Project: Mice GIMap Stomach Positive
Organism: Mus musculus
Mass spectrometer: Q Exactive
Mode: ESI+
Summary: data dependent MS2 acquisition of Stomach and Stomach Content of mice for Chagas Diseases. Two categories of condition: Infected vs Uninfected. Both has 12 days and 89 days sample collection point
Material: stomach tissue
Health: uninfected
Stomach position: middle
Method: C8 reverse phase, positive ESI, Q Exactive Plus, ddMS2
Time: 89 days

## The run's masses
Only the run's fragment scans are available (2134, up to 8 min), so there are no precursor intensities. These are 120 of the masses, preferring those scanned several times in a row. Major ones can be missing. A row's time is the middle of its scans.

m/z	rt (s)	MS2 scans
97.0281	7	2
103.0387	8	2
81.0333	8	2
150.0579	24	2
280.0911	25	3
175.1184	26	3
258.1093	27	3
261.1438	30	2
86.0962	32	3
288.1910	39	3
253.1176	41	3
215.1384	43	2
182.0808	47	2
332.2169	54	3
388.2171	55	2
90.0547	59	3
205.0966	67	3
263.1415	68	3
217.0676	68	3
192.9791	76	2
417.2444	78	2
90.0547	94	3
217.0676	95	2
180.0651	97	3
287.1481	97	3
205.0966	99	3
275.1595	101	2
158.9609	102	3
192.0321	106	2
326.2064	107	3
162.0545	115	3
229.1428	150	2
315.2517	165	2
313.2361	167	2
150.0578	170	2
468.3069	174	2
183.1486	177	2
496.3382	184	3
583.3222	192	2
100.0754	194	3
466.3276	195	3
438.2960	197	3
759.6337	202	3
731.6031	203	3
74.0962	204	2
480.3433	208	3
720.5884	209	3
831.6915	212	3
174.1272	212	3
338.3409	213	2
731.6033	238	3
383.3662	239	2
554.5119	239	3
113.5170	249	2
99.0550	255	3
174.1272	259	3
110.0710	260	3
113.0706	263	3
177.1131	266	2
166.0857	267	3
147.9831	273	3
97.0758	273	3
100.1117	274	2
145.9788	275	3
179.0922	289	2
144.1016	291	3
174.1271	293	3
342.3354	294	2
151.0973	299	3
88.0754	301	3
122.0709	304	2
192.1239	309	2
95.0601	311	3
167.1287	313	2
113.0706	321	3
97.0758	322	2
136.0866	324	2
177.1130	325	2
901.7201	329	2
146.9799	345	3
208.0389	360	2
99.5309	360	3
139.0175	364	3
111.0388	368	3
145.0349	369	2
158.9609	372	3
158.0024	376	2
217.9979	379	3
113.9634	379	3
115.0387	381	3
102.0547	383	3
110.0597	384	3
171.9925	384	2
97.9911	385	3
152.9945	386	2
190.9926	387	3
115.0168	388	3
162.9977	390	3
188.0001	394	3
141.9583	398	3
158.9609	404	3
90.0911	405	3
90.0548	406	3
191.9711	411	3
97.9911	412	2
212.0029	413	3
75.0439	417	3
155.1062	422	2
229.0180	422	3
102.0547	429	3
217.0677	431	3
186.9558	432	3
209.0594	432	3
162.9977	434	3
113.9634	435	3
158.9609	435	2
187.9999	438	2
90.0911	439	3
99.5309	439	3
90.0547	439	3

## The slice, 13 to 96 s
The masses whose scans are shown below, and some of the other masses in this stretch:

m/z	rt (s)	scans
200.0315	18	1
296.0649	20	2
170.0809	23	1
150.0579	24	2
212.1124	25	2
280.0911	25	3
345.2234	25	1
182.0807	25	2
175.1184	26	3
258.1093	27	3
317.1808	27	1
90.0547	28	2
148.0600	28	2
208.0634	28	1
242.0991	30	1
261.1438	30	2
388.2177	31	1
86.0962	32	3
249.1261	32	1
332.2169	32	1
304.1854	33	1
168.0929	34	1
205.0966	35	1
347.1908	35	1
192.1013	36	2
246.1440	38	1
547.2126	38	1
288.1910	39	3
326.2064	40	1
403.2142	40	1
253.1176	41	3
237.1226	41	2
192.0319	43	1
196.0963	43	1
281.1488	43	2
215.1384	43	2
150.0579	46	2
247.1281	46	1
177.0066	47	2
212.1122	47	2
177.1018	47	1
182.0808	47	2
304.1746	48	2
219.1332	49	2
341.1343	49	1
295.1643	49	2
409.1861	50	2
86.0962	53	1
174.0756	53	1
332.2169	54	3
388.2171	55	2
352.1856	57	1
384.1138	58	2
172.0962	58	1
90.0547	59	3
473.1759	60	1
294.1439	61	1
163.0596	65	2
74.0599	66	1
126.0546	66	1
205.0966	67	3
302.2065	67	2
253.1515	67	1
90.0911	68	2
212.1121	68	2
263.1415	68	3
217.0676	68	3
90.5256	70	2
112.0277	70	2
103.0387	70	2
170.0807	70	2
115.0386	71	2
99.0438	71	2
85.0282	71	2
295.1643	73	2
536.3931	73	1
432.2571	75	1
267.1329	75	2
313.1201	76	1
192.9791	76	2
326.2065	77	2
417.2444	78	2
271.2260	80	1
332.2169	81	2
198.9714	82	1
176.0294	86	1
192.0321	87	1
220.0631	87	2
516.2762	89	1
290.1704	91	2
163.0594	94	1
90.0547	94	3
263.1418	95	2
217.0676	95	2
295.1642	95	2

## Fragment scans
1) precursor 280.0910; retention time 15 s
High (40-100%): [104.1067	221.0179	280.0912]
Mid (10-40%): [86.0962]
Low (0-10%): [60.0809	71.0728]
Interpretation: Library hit: Glycero-3-phosphocholine; C8H20NO6P; [M+Na]+; C[N+](C)(C)CCOP(=O)([O-])OCC(O)CO.
Annotated peaks:
- 60.0809 C3H10N+ protonated trimethylamine
- 86.0962 C5H12N+
- 104.1067 C5H14NO+ choline
- 221.0179 C5H11NaO6P+ (piece *CCOP(=O)([O-])OCC(O)CO)
- 280.0912 C8H20NNaO6P+ precursor

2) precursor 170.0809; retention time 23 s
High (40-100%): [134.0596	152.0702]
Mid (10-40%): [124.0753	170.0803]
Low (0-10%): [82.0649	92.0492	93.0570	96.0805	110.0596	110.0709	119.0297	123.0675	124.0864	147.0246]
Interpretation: C8H12NO3+; most likely C8H11NO3 as [M+H]+. No structure assigned.
Chance of each structure for C8H11NO3 [M+H]+:
- pyridoxine, Cc1ncc(CO)c(CO)c1O, p=0.19
- 1-pyridin-3-ylpropane-1,2,3-triol, OCC(O)C(O)c1cccnc1, p=0.04
- something else, p=0.77
Annotated peaks:
- 110.0596 C6H8NO+ (C2H4O2 lost)
- 124.0753 C7H10NO+ (CH2O2 lost)
- 134.0596 C8H8NO+ (2 H2O lost)
- 152.0702 C8H10NO2+ (H2O lost)
- 170.0803 C8H12NO3+ precursor

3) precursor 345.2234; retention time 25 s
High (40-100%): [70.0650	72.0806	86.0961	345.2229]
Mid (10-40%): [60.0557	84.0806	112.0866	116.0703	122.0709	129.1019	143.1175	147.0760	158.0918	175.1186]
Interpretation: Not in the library, but it fragments like leucylisoleucylarginine (CCC(C)C(NC(=O)C(N)CC(C)C)C(=O)NC(CCCN=C(N)N)C(=O)O) offset by -56.0626 = -C4H8. Likely C14H28N6O4, observed as [M+H]+. The link is tentative.
Annotated peaks:
- 70.0650 C4H8N+
- 72.0806 C4H10N+
- 84.0806 C5H10N+
- 86.0961 C5H12N+
- 112.0866 C5H10N3+
- 116.0703 C5H10NO2+
- 129.1019 C6H13N2O+
- 143.1175 C7H15N2O+
- 158.0918 C6H12N3O2+
- 175.1186 C6H15N4O2+
- 345.2229 C14H29N6O4+ precursor

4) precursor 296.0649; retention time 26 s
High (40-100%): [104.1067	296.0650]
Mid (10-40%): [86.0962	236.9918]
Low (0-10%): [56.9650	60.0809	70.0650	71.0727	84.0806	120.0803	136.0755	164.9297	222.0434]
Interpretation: Comes out with scan 1, and the two masses fit one molecule, C8H20NO6P, as [M+Na]+ there and [M+K]+ here. [M+K]+ of C8H20NO6P: Glycero-3-phosphocholine, C[N+](C)(C)CCOP(=O)([O-])OCC(O)CO. Class: Glycerophospholipids.
Chance of each structure for C8H20NO6P [M+K]+:
- Glycero-3-phosphocholine, C[N+](C)(C)CCOP(=O)([O-])OCC(O)CO, p=0.95
- something else, p=0.05
Annotated peaks:
- 86.0962 C5H12N+
- 104.1067 C5H14NO+ choline
- 236.9918 C5H11KO6P+ (piece *CCOP(=O)([O-])OCC(O)CO)
- 296.0650 C8H20KNO6P+ precursor

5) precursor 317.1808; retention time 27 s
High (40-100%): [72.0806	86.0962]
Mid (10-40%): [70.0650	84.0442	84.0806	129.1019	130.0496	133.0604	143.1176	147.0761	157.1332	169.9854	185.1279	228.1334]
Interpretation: C13H25N4O5+; most likely C13H24N4O5 as [M+H]+. No structure assigned.
Chance of each structure for C13H24N4O5 [M+H]+:
- Gly-Ile-Gln, CCC(C)C(NC(=O)CN)C(=O)NC(CCC(N)=O)C(=O)O, p=0.09
- Gly-Leu-Gln, CC(C)CC(NC(=O)CN)C(=O)NC(CCC(N)=O)C(=O)O, p=0.05
- Leu-Ala-Asn, CC(C)CC(N)C(=O)NC(C)C(=O)NC(CC(N)=O)C(=O)O, p=0.04
- something else, p=0.82
Annotated peaks:
- 70.0650 C4H8N+
- 72.0806 C4H10N+
- 84.0442 C4H6NO+
- 84.0806 C5H10N+
- 86.0962 C5H12N+
- 129.1019 C6H13N2O+
- 130.0496 C5H8NO3+
- 133.0604 C4H9N2O3+
- 143.1176 C7H15N2O+
- 147.0761 C5H11N2O3+
- 157.1332 C8H17N2O+
- 185.1279 C9H17N2O2+
- 228.1334 C10H18N3O3+ (C3H7NO2 lost)

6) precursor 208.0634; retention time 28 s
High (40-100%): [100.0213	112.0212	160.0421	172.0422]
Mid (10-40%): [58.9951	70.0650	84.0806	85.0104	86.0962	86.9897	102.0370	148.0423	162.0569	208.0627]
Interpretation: C7H14NO4S+; most likely C7H13NO4S as [M+H]+. No structure assigned. Class: Carboxylic acids and derivatives.
Annotated peaks:
- 58.9951 C2H3S+
- 70.0650 C4H8N+
- 84.0806 C5H10N+
- 85.0104 C4H5S+
- 86.0962 C5H12N+
- 86.9897 C3H3OS+
- 100.0213 C4H6NS+
- 102.0370 C4H8NS+
- 112.0212 C5H6NS+
- 148.0423 C5H10NO2S+ (C2H4O2 lost)
- 160.0421 C6H10NO2S+ (CH4O2 lost)
- 162.0569 C6H12NO2S+ (CH2O2 lost)
- 172.0422 C7H10NO2S+ (2 H2O lost)
- 208.0627 C7H14NO4S+ precursor

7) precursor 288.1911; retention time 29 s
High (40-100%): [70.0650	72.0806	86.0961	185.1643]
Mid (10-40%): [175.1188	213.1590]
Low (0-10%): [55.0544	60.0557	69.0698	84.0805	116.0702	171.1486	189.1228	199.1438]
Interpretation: Tentatively Ile-Val-Gly, CCC(C)C(N)C(=O)NC(C(=O)NCC(=O)O)C(C)C or a related isomer (C13H25N3O4, [M+H]+). Class: Polypeptides.
Chance of each structure for C13H25N3O4 [M+H]+:
- Ile-Val-Gly, CCC(C)C(N)C(=O)NC(C(=O)NCC(=O)O)C(C)C, p=0.43
- Val-Ile-Gly, CCC(C)C(NC(=O)C(N)C(C)C)C(=O)NCC(=O)O, p=0.04
- something else, p=0.53
Annotated peaks:
- 55.0544 C4H7+
- 69.0698 C5H9+
- 70.0650 C4H8N+
- 72.0806 C4H10N+
- 84.0805 C5H10N+
- 86.0961 C5H12N+
- 116.0702 C5H10NO2+
- 171.1486 C9H19N2O+
- 185.1643 C10H21N2O+
- 189.1228 C8H17N2O3+ (C5H9NO lost)
- 199.1438 C10H19N2O2+ (C3H7NO2 lost)
- 213.1590 C11H21N2O2+ (C2H5NO2 lost)

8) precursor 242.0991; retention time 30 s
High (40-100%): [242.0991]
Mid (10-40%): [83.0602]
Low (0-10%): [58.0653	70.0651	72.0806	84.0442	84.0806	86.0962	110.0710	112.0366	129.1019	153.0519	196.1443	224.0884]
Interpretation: Ion formula C9H17NNaO5+; adduct and structure open.

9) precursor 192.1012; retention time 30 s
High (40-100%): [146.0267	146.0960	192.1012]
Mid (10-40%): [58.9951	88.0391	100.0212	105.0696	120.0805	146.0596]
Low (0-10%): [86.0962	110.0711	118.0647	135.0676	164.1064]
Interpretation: Ion formula C11H14NO2+; adduct and structure open.
Annotated peaks:
- 88.0391 C3H6NO2+
- 105.0696 C8H9+ (C3H5NO2 lost)
- 118.0647 C8H8N+ (C3H6O2 lost)
- 120.0805 C8H10N+ (C3H4O2 lost)
- 135.0676 C8H9NO+•
- 146.0596 C9H8NO+ (C2H6O lost)
- 146.0960 C10H12N+ (CH2O2 lost)
- 164.1064 C10H14NO+ (CO lost)
- 192.1012 C11H14NO2+ precursor

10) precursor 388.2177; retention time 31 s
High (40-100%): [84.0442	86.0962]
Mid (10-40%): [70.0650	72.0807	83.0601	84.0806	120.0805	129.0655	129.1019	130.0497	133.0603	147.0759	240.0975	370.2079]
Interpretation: Tentatively Gln-Gln-Leu, CC(C)CC(NC(=O)C(CCC(N)=O)NC(=O)C(N)CCC(N)=O)C(=O)O or a related isomer (C16H29N5O6, [M+H]+). Class: Polypeptides.
Chance of each structure for C16H29N5O6 [M+H]+:
- Gln-Gln-Leu, CC(C)CC(NC(=O)C(CCC(N)=O)NC(=O)C(N)CCC(N)=O)C(=O)O, p=0.43
- Gln-Gln-Ile, CCC(C)C(NC(=O)C(CCC(N)=O)NC(=O)C(N)CCC(N)=O)C(=O)O, p=0.10
- something else, p=0.47
Annotated peaks:
- 70.0650 C4H8N+
- 72.0807 C4H10N+
- 83.0601 C4H7N2+
- 84.0442 C4H6NO+
- 84.0806 C5H10N+
- 86.0962 C5H12N+
- 120.0805 C8H10N+
- 129.0655 C5H9N2O2+
- 129.1019 C6H13N2O+
- 130.0497 C5H8NO3+
- 133.0603 C4H9N2O3+
- 147.0759 C5H11N2O3+
- 240.0975 C10H14N3O4+
- 370.2079 C16H28N5O5+ (H2O lost)

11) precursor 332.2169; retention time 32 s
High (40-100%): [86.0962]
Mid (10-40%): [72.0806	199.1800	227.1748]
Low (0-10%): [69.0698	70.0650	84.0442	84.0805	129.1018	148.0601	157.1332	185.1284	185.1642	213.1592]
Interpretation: C15H30N3O5+; most likely C15H29N3O5 as [M+H]+. No structure assigned. Class: Polypeptides.
Chance of each structure for C15H29N3O5 [M+H]+:
- Ile-Ile-Ser, CCC(C)C(N)C(=O)NC(C(=O)NC(CO)C(=O)O)C(C)CC, p=0.09
- Ile-Leu-Ser, CCC(C)C(N)C(=O)NC(CC(C)C)C(=O)NC(CO)C(=O)O, p=0.08
- Leu-Ile-Ser, CCC(C)C(NC(=O)C(N)CC(C)C)C(=O)NC(CO)C(=O)O, p=0.07
- Leu-Leu-Ser, CC(C)CC(N)C(=O)NC(CC(C)C)C(=O)NC(CO)C(=O)O, p=0.05
- something else, p=0.71
Annotated peaks:
- 69.0698 C5H9+
- 72.0806 C4H10N+
- 84.0805 C5H10N+
- 86.0962 C5H12N+
- 148.0601 C5H10NO4+
- 157.1332 C8H17N2O+
- 185.1642 C10H21N2O+
- 199.1800 C11H23N2O+
- 213.1592 C11H21N2O2+
- 227.1748 C12H23N2O2+

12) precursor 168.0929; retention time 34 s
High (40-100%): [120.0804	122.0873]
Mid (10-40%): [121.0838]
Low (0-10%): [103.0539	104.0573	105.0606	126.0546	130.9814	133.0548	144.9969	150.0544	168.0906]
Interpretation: Ion formula C9H12NO2+; adduct and structure open. What was isolated is the M+2 isotope of that ion.

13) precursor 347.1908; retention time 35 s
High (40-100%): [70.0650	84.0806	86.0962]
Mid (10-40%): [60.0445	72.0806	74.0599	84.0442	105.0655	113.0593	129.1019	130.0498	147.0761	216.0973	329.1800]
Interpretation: Tentatively Leu-Gln-Ser, CC(C)CC(N)C(=O)NC(CCC(N)=O)C(=O)NC(CO)C(=O)O or a related isomer (C14H26N4O6, [M+H]+).
Annotated peaks:
- 60.0445 C2H6NO+
- 70.0650 C4H8N+
- 72.0806 C4H10N+
- 74.0599 C3H8NO+
- 84.0442 C4H6NO+
- 84.0806 C5H10N+
- 86.0962 C5H12N+
- 105.0655 C3H9N2O2+
- 113.0593 C6H9O2+
- 129.1019 C6H13N2O+
- 130.0498 C5H8NO3+
- 147.0761 C5H11N2O3+
- 216.0973 C8H14N3O4+
- 329.1800 C14H25N4O5+ (H2O lost)

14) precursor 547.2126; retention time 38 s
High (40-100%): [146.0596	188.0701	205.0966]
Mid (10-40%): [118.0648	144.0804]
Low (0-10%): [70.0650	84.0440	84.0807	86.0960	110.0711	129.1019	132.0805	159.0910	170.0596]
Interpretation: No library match. Formula candidates: C23H35N2O13+ 0.27. By mass alone: 159.0910 C10H11N2+, 144.0804 C10H10N+, 132.0805 C9H10N+, 118.0648 C8H8N+, 70.0650 C4H8N+.

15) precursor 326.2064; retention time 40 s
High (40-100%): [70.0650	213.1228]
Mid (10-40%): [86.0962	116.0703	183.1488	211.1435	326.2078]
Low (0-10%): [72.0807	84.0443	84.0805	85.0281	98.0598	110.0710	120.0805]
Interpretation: Tentatively Ile-Pro-Pro, CCC(C)C(N)C(=O)N1CCCC1C(=O)N1CCCC1C(=O)O or a related isomer (C16H27N3O4, [M+H]+). Class: Polypeptides.
Annotated peaks:
- 70.0650 C4H8N+
- 84.0805 C5H10N+
- 85.0281 C4H5O2+
- 86.0962 C5H12N+
- 98.0598 C5H8NO+
- 110.0710 C5H8N3+
- 116.0703 C5H10NO2+
- 120.0805 C8H10N+
- 183.1488 C10H19N2O+
- 211.1435 C11H19N2O2+
- 213.1228 C10H17N2O3+
- 326.2078 C16H28N3O4+ precursor

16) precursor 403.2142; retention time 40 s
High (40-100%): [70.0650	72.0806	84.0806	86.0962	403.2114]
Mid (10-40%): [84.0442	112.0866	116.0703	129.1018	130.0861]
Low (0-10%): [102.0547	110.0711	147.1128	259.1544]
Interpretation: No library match. No confident formula. By mass alone: 147.1128 C6H15N2O2+, 130.0861 C6H12NO2+, 129.1018 C6H13N2O+, 116.0703 C5H10NO2+, 112.0866 C5H10N3+, 110.0711 C5H8N3+, 102.0547 C4H8NO2+, 86.0962 C5H12N+, 84.0806 C5H10N+, 84.0442 C4H6NO+, 72.0806 C4H10N+, 70.0650 C4H8N+.

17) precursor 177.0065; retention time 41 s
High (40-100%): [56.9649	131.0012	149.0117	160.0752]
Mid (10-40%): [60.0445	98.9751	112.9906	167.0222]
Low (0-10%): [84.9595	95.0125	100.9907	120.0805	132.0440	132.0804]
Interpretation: Probably not a sample metabolite as such: calcium adduct ion, CaC4H9O5+.

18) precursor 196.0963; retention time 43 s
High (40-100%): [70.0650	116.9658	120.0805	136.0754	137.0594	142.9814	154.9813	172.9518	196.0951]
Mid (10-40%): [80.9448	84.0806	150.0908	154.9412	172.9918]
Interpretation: Ion formula C10H14NO3+; adduct and structure open.
Annotated peaks:
- 70.0650 C4H8N+
- 84.0806 C5H10N+
- 120.0805 C8H10N+ (C2H4O3 lost)
- 136.0754 C8H10NO+ (C2H4O2 lost)
- 137.0594 C8H9O2+ (C2H5NO lost)
- 150.0908 C9H12NO+ (CH2O2 lost)
- 196.0951 C10H14NO3+ precursor

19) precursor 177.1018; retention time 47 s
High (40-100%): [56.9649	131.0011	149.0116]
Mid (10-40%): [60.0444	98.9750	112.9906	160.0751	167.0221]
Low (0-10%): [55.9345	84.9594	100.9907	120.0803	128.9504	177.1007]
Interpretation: Best ion formula, uncertain: C10H13N2O+. Some main peaks are unassigned, so the spectrum may be mixed.

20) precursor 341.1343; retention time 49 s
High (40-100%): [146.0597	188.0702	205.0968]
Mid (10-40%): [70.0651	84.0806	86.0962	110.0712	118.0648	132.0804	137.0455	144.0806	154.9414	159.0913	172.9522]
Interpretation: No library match. Formula candidates: C16H17N6O3+ 0.38; C16H25N2O2S2+ 0.19. By mass alone: 159.0913 C10H11N2+, 144.0806 C10H10N+, 137.0455 C5H5N4O+, 132.0804 C9H10N+, 118.0648 C8H8N+, 110.0712 C5H8N3+, 86.0962 C5H12N+, 84.0806 C5H10N+, 70.0651 C4H8N+.

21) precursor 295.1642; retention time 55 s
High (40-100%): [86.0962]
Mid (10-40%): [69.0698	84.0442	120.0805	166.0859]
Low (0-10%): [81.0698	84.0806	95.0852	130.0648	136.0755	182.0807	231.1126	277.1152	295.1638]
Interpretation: Tentatively H-Leu-Tyr-OH, CC(C)CC(N)C(=O)NC(Cc1ccc(O)cc1)C(=O)O or a related isomer (C15H22N2O4, [M+H]+). Class: Carboxylic acids and derivatives.
Annotated peaks:
- 69.0698 C5H9+
- 81.0698 C6H9+
- 84.0442 C4H6NO+
- 84.0806 C5H10N+
- 86.0962 C5H12N+
- 95.0852 C7H11+
- 120.0805 C8H10N+
- 130.0648 C9H8N+
- 136.0755 C8H10NO+
- 166.0859 C9H12NO2+
- 182.0807 C9H12NO3+
- 295.1638 C15H23N2O4+ precursor

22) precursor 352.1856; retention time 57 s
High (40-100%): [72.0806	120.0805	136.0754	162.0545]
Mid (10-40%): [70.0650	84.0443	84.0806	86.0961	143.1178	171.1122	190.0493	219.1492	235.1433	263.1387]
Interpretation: Tentatively Val-Ala-Tyr, CC(NC(=O)C(N)C(C)C)C(=O)NC(Cc1ccc(O)cc1)C(=O)O or a related isomer (C17H25N3O5, [M+H]+).
Annotated peaks:
- 70.0650 C4H8N+
- 72.0806 C4H10N+
- 84.0443 C4H6NO+
- 84.0806 C5H10N+
- 86.0961 C5H12N+
- 120.0805 C8H10N+
- 136.0754 C8H10NO+
- 143.1178 C7H15N2O+
- 162.0545 C9H8NO2+
- 171.1122 C8H15N2O2+
- 190.0493 C10H8NO3+
- 219.1492 C13H19N2O+
- 235.1433 C13H19N2O2+
- 263.1387 C14H19N2O3+ (C3H7NO2 lost)

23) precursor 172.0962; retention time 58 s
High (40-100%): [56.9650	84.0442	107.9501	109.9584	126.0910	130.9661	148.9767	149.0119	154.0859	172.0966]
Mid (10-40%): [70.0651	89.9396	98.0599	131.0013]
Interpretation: Best ion formula, uncertain: C8H14NO3+.

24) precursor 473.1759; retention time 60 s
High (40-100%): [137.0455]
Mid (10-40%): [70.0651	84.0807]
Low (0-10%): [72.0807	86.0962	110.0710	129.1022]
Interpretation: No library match. Formula candidates: C21H25N6O7+ 0.09. By mass alone: 137.0455 C5H5N4O+, 86.0962 C5H12N+, 84.0807 C5H10N+, 72.0807 C4H10N+, 70.0651 C4H8N+.

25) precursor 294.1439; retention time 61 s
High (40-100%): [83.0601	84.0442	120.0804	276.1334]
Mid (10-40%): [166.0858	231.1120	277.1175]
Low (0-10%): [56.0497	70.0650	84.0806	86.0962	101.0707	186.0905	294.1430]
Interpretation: Tentatively Gln-Phe, NC(=O)CCC(N)C(=O)NC(Cc1ccccc1)C(=O)O or a related isomer (C14H19N3O4, [M+H]+).
Annotated peaks:
- 56.0497 C3H6N+
- 70.0650 C4H8N+
- 83.0601 C4H7N2+
- 84.0442 C4H6NO+
- 84.0806 C5H10N+
- 86.0962 C5H12N+
- 101.0707 C4H9N2O+
- 120.0804 C8H10N+
- 166.0858 C9H12NO2+
- 186.0905 C12H12NO+
- 231.1120 C13H15N2O2+ (CH5NO2 lost)
- 276.1334 C14H18N3O3+ (H2O lost)
- 277.1175 C14H17N2O4+ (NH3 lost)
- 294.1430 C14H20N3O4+ precursor

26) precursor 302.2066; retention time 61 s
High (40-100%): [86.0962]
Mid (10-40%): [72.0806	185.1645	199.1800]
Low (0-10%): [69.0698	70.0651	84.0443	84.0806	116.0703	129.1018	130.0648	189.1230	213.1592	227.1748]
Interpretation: Tentatively Ile-Val-Ala, CCC(C)C(N)C(=O)NC(C(=O)NC(C)C(=O)O)C(C)C or a related isomer (C14H27N3O4, [M+H]+).
Chance of each structure for C14H27N3O4 [M+H]+:
- Ile-Val-Ala, CCC(C)C(N)C(=O)NC(C(=O)NC(C)C(=O)O)C(C)C, p=0.24
- Val-Ile-Ala, CCC(C)C(NC(=O)C(N)C(C)C)C(=O)NC(C)C(=O)O, p=0.04
- Leu-Val-Ala, CC(C)CC(N)C(=O)NC(C(=O)NC(C)C(=O)O)C(C)C, p=0.03
- something else, p=0.69
Annotated peaks:
- 69.0698 C5H9+
- 70.0651 C4H8N+
- 72.0806 C4H10N+
- 86.0962 C5H12N+
- 185.1645 C10H21N2O+
- 189.1230 C8H17N2O3+
- 199.1800 C11H23N2O+
- 213.1592 C11H21N2O2+ (C3H7NO2 lost)
- 227.1748 C12H23N2O2+ (C2H5NO2 lost)

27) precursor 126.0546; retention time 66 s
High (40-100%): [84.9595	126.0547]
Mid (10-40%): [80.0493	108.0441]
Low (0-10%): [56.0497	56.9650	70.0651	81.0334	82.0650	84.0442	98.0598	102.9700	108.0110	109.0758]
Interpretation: C6H8NO2+; most likely C6H7NO2 as [M+H]+. No structure assigned. Class: Phenols.
Chance of each structure for C6H7NO2 [M+H]+:
- 4-aminobenzene-1,3-diol, Nc1ccc(O)cc1O, p=0.07
- 4-Aminocatechol, Nc1ccc(O)c(O)c1, p=0.07
- 3-aminobenzene-1,2-diol, Nc1cccc(O)c1O, p=0.07
- 2-aminobenzene-1,3-diol, Nc1c(O)cccc1O, p=0.05
- aminohydroquinone, Nc1cc(O)ccc1O, p=0.04
- something else, p=0.70
Annotated peaks:
- 56.0497 C3H6N+ (C3H2O2 lost)
- 70.0651 C4H8N+ (C2O2 lost)
- 80.0493 C5H6N+ (CH2O2 lost)
- 81.0334 C5H5O+ (CH3NO lost)
- 82.0650 C5H8N+ (CO2 lost)
- 84.0442 C4H6NO+ (C2H2O lost)
- 98.0598 C5H8NO+ (CO lost)
- 108.0441 C6H6NO+ (H2O lost)
- 126.0547 C6H8NO2+ precursor

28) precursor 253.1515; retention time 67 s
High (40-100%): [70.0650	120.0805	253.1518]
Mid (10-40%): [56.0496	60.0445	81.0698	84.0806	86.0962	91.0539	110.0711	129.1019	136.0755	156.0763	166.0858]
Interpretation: C11H22N2NaO3+; most likely C11H22N2O3 as [M+Na]+. No structure assigned. Class: Carboxylic acids and derivatives.
Annotated peaks:
- 56.0496 C3H6N+
- 60.0445 C2H6NO+
- 70.0650 C4H8N+
- 81.0698 C6H9+
- 84.0806 C5H10N+
- 86.0962 C5H12N+
- 91.0539 C7H7+
- 120.0805 C8H10N+
- 129.1019 C6H13N2O+
- 136.0755 C8H10NO+
- 166.0858 C9H12NO2+
- 253.1518 C11H22N2NaO3+ precursor

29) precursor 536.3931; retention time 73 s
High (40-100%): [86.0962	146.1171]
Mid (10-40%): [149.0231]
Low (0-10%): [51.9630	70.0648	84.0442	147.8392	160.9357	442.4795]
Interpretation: Best ion formula, uncertain: C31H54NO6+.
Annotated peaks:
- 70.0648 C4H8N+
- 86.0962 C5H12N+
- 146.1171 C7H16NO2+
- 149.0231 C8H5O3+

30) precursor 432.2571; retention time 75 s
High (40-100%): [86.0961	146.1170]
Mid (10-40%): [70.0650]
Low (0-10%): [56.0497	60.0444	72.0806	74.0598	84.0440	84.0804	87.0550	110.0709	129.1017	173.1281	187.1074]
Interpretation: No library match. No confident formula. By mass alone: 146.1170 C7H16NO2+, 110.0709 C5H8N3+, 86.0961 C5H12N+, 84.0804 C5H10N+, 72.0806 C4H10N+, 70.0650 C4H8N+.

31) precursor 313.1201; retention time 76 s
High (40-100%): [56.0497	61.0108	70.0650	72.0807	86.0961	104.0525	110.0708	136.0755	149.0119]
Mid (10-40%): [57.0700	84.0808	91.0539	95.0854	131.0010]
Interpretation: Tentatively Methionyl-tyrosine, CSCCC(N)C(=O)NC(Cc1ccc(O)cc1)C(=O)O or a related isomer (C14H20N2O4S, [M+H]+). Class: Carboxylic acids and derivatives.
Chance of each structure for C14H20N2O4S [M+H]+:
- Methionyl-tyrosine, CSCCC(N)C(=O)NC(Cc1ccc(O)cc1)C(=O)O, p=0.40
- Tyr-Met, CSCCC(NC(=O)C(N)Cc1ccc(O)cc1)C(=O)O, p=0.05
- something else, p=0.55
Annotated peaks:
- 56.0497 C3H6N+
- 57.0700 C4H9+
- 61.0108 C2H5S+
- 70.0650 C4H8N+
- 72.0807 C4H10N+
- 84.0808 C5H10N+
- 86.0961 C5H12N+
- 91.0539 C7H7+
- 95.0854 C7H11+
- 104.0525 C4H10NS+
- 136.0755 C8H10NO+

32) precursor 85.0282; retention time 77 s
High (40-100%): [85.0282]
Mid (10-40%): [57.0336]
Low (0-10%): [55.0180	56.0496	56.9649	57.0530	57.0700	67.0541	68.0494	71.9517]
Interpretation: C4H5O2+; most likely C4H4O2 as [M+H]+. No structure assigned.
Annotated peaks:
- 55.0180 C3H3O+ (CH2O lost)
- 57.0336 C3H5O+ (CO lost)
- 85.0282 C4H5O2+ precursor

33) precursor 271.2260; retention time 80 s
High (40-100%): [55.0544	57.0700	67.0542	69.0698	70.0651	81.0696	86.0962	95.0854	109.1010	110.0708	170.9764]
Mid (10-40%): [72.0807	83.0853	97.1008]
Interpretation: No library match. No confident formula. By mass alone: 109.1010 C8H13+, 97.1008 C7H13+, 95.0854 C7H11+, 83.0853 C6H11+, 81.0696 C6H9+, 70.0651 C4H8N+, 69.0698 C5H9+, 67.0542 C5H7+, 57.0700 C4H9+, 55.0544 C4H7+.

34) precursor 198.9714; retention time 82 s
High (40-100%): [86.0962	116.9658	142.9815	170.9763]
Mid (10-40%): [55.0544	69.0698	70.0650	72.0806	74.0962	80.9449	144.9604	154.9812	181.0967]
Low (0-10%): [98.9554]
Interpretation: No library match. No confident formula. Precursor loses CO to 170.9763, CO2 to 154.9812.

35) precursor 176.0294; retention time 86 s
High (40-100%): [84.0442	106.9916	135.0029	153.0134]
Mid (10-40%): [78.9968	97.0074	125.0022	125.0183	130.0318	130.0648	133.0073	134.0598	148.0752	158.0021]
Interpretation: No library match. No confident formula.

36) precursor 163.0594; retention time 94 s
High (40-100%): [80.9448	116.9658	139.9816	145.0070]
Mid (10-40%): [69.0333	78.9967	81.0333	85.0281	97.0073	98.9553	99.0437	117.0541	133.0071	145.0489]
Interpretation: Ion formula C6H11O5+; adduct and structure open. Some main peaks are unassigned, so the spectrum may be mixed.

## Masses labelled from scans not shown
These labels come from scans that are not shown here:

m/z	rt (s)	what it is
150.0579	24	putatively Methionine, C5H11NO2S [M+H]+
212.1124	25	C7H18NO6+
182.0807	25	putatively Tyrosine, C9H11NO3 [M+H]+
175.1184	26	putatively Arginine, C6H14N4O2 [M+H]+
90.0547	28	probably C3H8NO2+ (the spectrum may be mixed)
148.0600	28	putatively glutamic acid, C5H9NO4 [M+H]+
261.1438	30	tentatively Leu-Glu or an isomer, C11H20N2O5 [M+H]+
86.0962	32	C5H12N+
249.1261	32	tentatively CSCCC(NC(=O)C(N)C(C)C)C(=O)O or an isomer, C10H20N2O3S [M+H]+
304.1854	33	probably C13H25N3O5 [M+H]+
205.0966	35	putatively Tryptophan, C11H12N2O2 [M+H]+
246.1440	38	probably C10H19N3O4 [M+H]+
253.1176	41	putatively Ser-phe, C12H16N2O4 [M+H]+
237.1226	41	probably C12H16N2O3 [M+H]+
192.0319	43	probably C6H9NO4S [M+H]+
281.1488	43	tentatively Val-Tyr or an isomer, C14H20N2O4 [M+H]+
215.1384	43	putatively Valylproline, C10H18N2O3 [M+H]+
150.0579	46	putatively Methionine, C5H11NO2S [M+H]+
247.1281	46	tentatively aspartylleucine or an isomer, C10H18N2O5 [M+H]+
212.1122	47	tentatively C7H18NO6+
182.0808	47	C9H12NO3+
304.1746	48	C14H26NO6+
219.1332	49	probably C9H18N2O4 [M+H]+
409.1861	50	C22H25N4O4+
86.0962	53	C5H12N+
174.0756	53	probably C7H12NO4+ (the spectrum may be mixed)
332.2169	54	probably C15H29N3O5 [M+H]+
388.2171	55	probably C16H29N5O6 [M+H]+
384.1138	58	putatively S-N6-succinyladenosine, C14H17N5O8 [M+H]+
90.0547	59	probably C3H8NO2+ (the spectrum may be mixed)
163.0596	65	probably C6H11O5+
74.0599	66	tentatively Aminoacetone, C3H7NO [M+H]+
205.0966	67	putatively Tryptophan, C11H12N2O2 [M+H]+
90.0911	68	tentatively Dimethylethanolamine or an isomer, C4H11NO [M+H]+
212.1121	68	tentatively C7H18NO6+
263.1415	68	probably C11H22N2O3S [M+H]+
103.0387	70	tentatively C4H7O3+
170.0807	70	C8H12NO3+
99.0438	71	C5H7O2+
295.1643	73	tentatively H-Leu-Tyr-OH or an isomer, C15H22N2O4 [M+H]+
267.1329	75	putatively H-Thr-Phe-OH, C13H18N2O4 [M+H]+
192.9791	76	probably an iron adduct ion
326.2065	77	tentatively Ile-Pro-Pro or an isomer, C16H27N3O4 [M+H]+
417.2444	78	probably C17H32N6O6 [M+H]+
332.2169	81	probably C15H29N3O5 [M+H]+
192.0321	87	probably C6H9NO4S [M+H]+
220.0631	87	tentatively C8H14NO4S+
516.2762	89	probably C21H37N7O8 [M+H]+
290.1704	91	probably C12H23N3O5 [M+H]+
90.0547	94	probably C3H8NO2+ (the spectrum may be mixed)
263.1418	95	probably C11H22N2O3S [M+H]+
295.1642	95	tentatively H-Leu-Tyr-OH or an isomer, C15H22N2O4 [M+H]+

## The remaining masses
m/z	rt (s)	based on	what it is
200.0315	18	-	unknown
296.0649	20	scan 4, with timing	probably [M+K]+ of the molecule that gives 280.0911 (putatively Glycero-3-phosphocholine)
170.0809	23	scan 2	probably C8H11NO3 [M+H]+
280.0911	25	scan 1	putatively Glycero-3-phosphocholine, C8H20NO6P [M+Na]+
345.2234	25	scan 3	probably C14H28N6O4 [M+H]+
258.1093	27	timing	probably [M+H]+ of the molecule that gives 280.0911 (putatively Glycero-3-phosphocholine)
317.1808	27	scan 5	probably C13H24N4O5 [M+H]+
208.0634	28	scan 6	probably C7H13NO4S [M+H]+
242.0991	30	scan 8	probably C9H17NNaO5+
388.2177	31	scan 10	tentatively Gln-Gln-Leu or an isomer, C16H29N5O6 [M+H]+
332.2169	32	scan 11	probably C15H29N3O5 [M+H]+
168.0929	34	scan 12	perhaps an isotope peak of C9H12NO2+
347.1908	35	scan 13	tentatively Leu-Gln-Ser or an isomer, C14H26N4O6 [M+H]+
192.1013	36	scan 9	C11H14NO2+
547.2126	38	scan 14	unknown
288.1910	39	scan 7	tentatively Ile-Val-Gly or an isomer, C13H25N3O4 [M+H]+
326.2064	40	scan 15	tentatively Ile-Pro-Pro or an isomer, C16H27N3O4 [M+H]+
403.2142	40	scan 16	unknown
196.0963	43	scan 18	C10H14NO3+
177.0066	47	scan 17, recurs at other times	probably a calcium adduct ion (perhaps background, or a peak's tail)
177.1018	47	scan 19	tentatively C10H13N2O+ (the spectrum may be mixed)
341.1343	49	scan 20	unknown
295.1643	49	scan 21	tentatively H-Leu-Tyr-OH or an isomer, C15H22N2O4 [M+H]+
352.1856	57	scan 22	tentatively Val-Ala-Tyr or an isomer, C17H25N3O5 [M+H]+
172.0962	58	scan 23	tentatively C8H14NO3+
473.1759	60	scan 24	unknown
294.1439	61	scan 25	tentatively Gln-Phe or an isomer, C14H19N3O4 [M+H]+
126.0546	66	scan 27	probably C6H7NO2 [M+H]+
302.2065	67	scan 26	tentatively Ile-Val-Ala or an isomer, C14H27N3O4 [M+H]+
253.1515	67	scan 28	probably C11H22N2O3 [M+Na]+
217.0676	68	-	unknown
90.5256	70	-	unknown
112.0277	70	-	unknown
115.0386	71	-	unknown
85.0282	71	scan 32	probably C4H4O2 [M+H]+
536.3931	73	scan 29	tentatively C31H54NO6+
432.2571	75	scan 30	unknown
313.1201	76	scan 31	tentatively Methionyl-tyrosine or an isomer, C14H20N2O4S [M+H]+
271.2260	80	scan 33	unknown
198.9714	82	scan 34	unknown
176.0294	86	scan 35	unknown
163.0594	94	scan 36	probably C6H11O5+ (the spectrum may be mixed)
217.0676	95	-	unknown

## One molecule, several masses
- At 25 s, 3 masses probably come from one molecule, putatively Glycero-3-phosphocholine (C8H20NO6P): 280.0911 [M+Na]+, 258.1093 [M+H]+ and 296.0649 [M+K]+.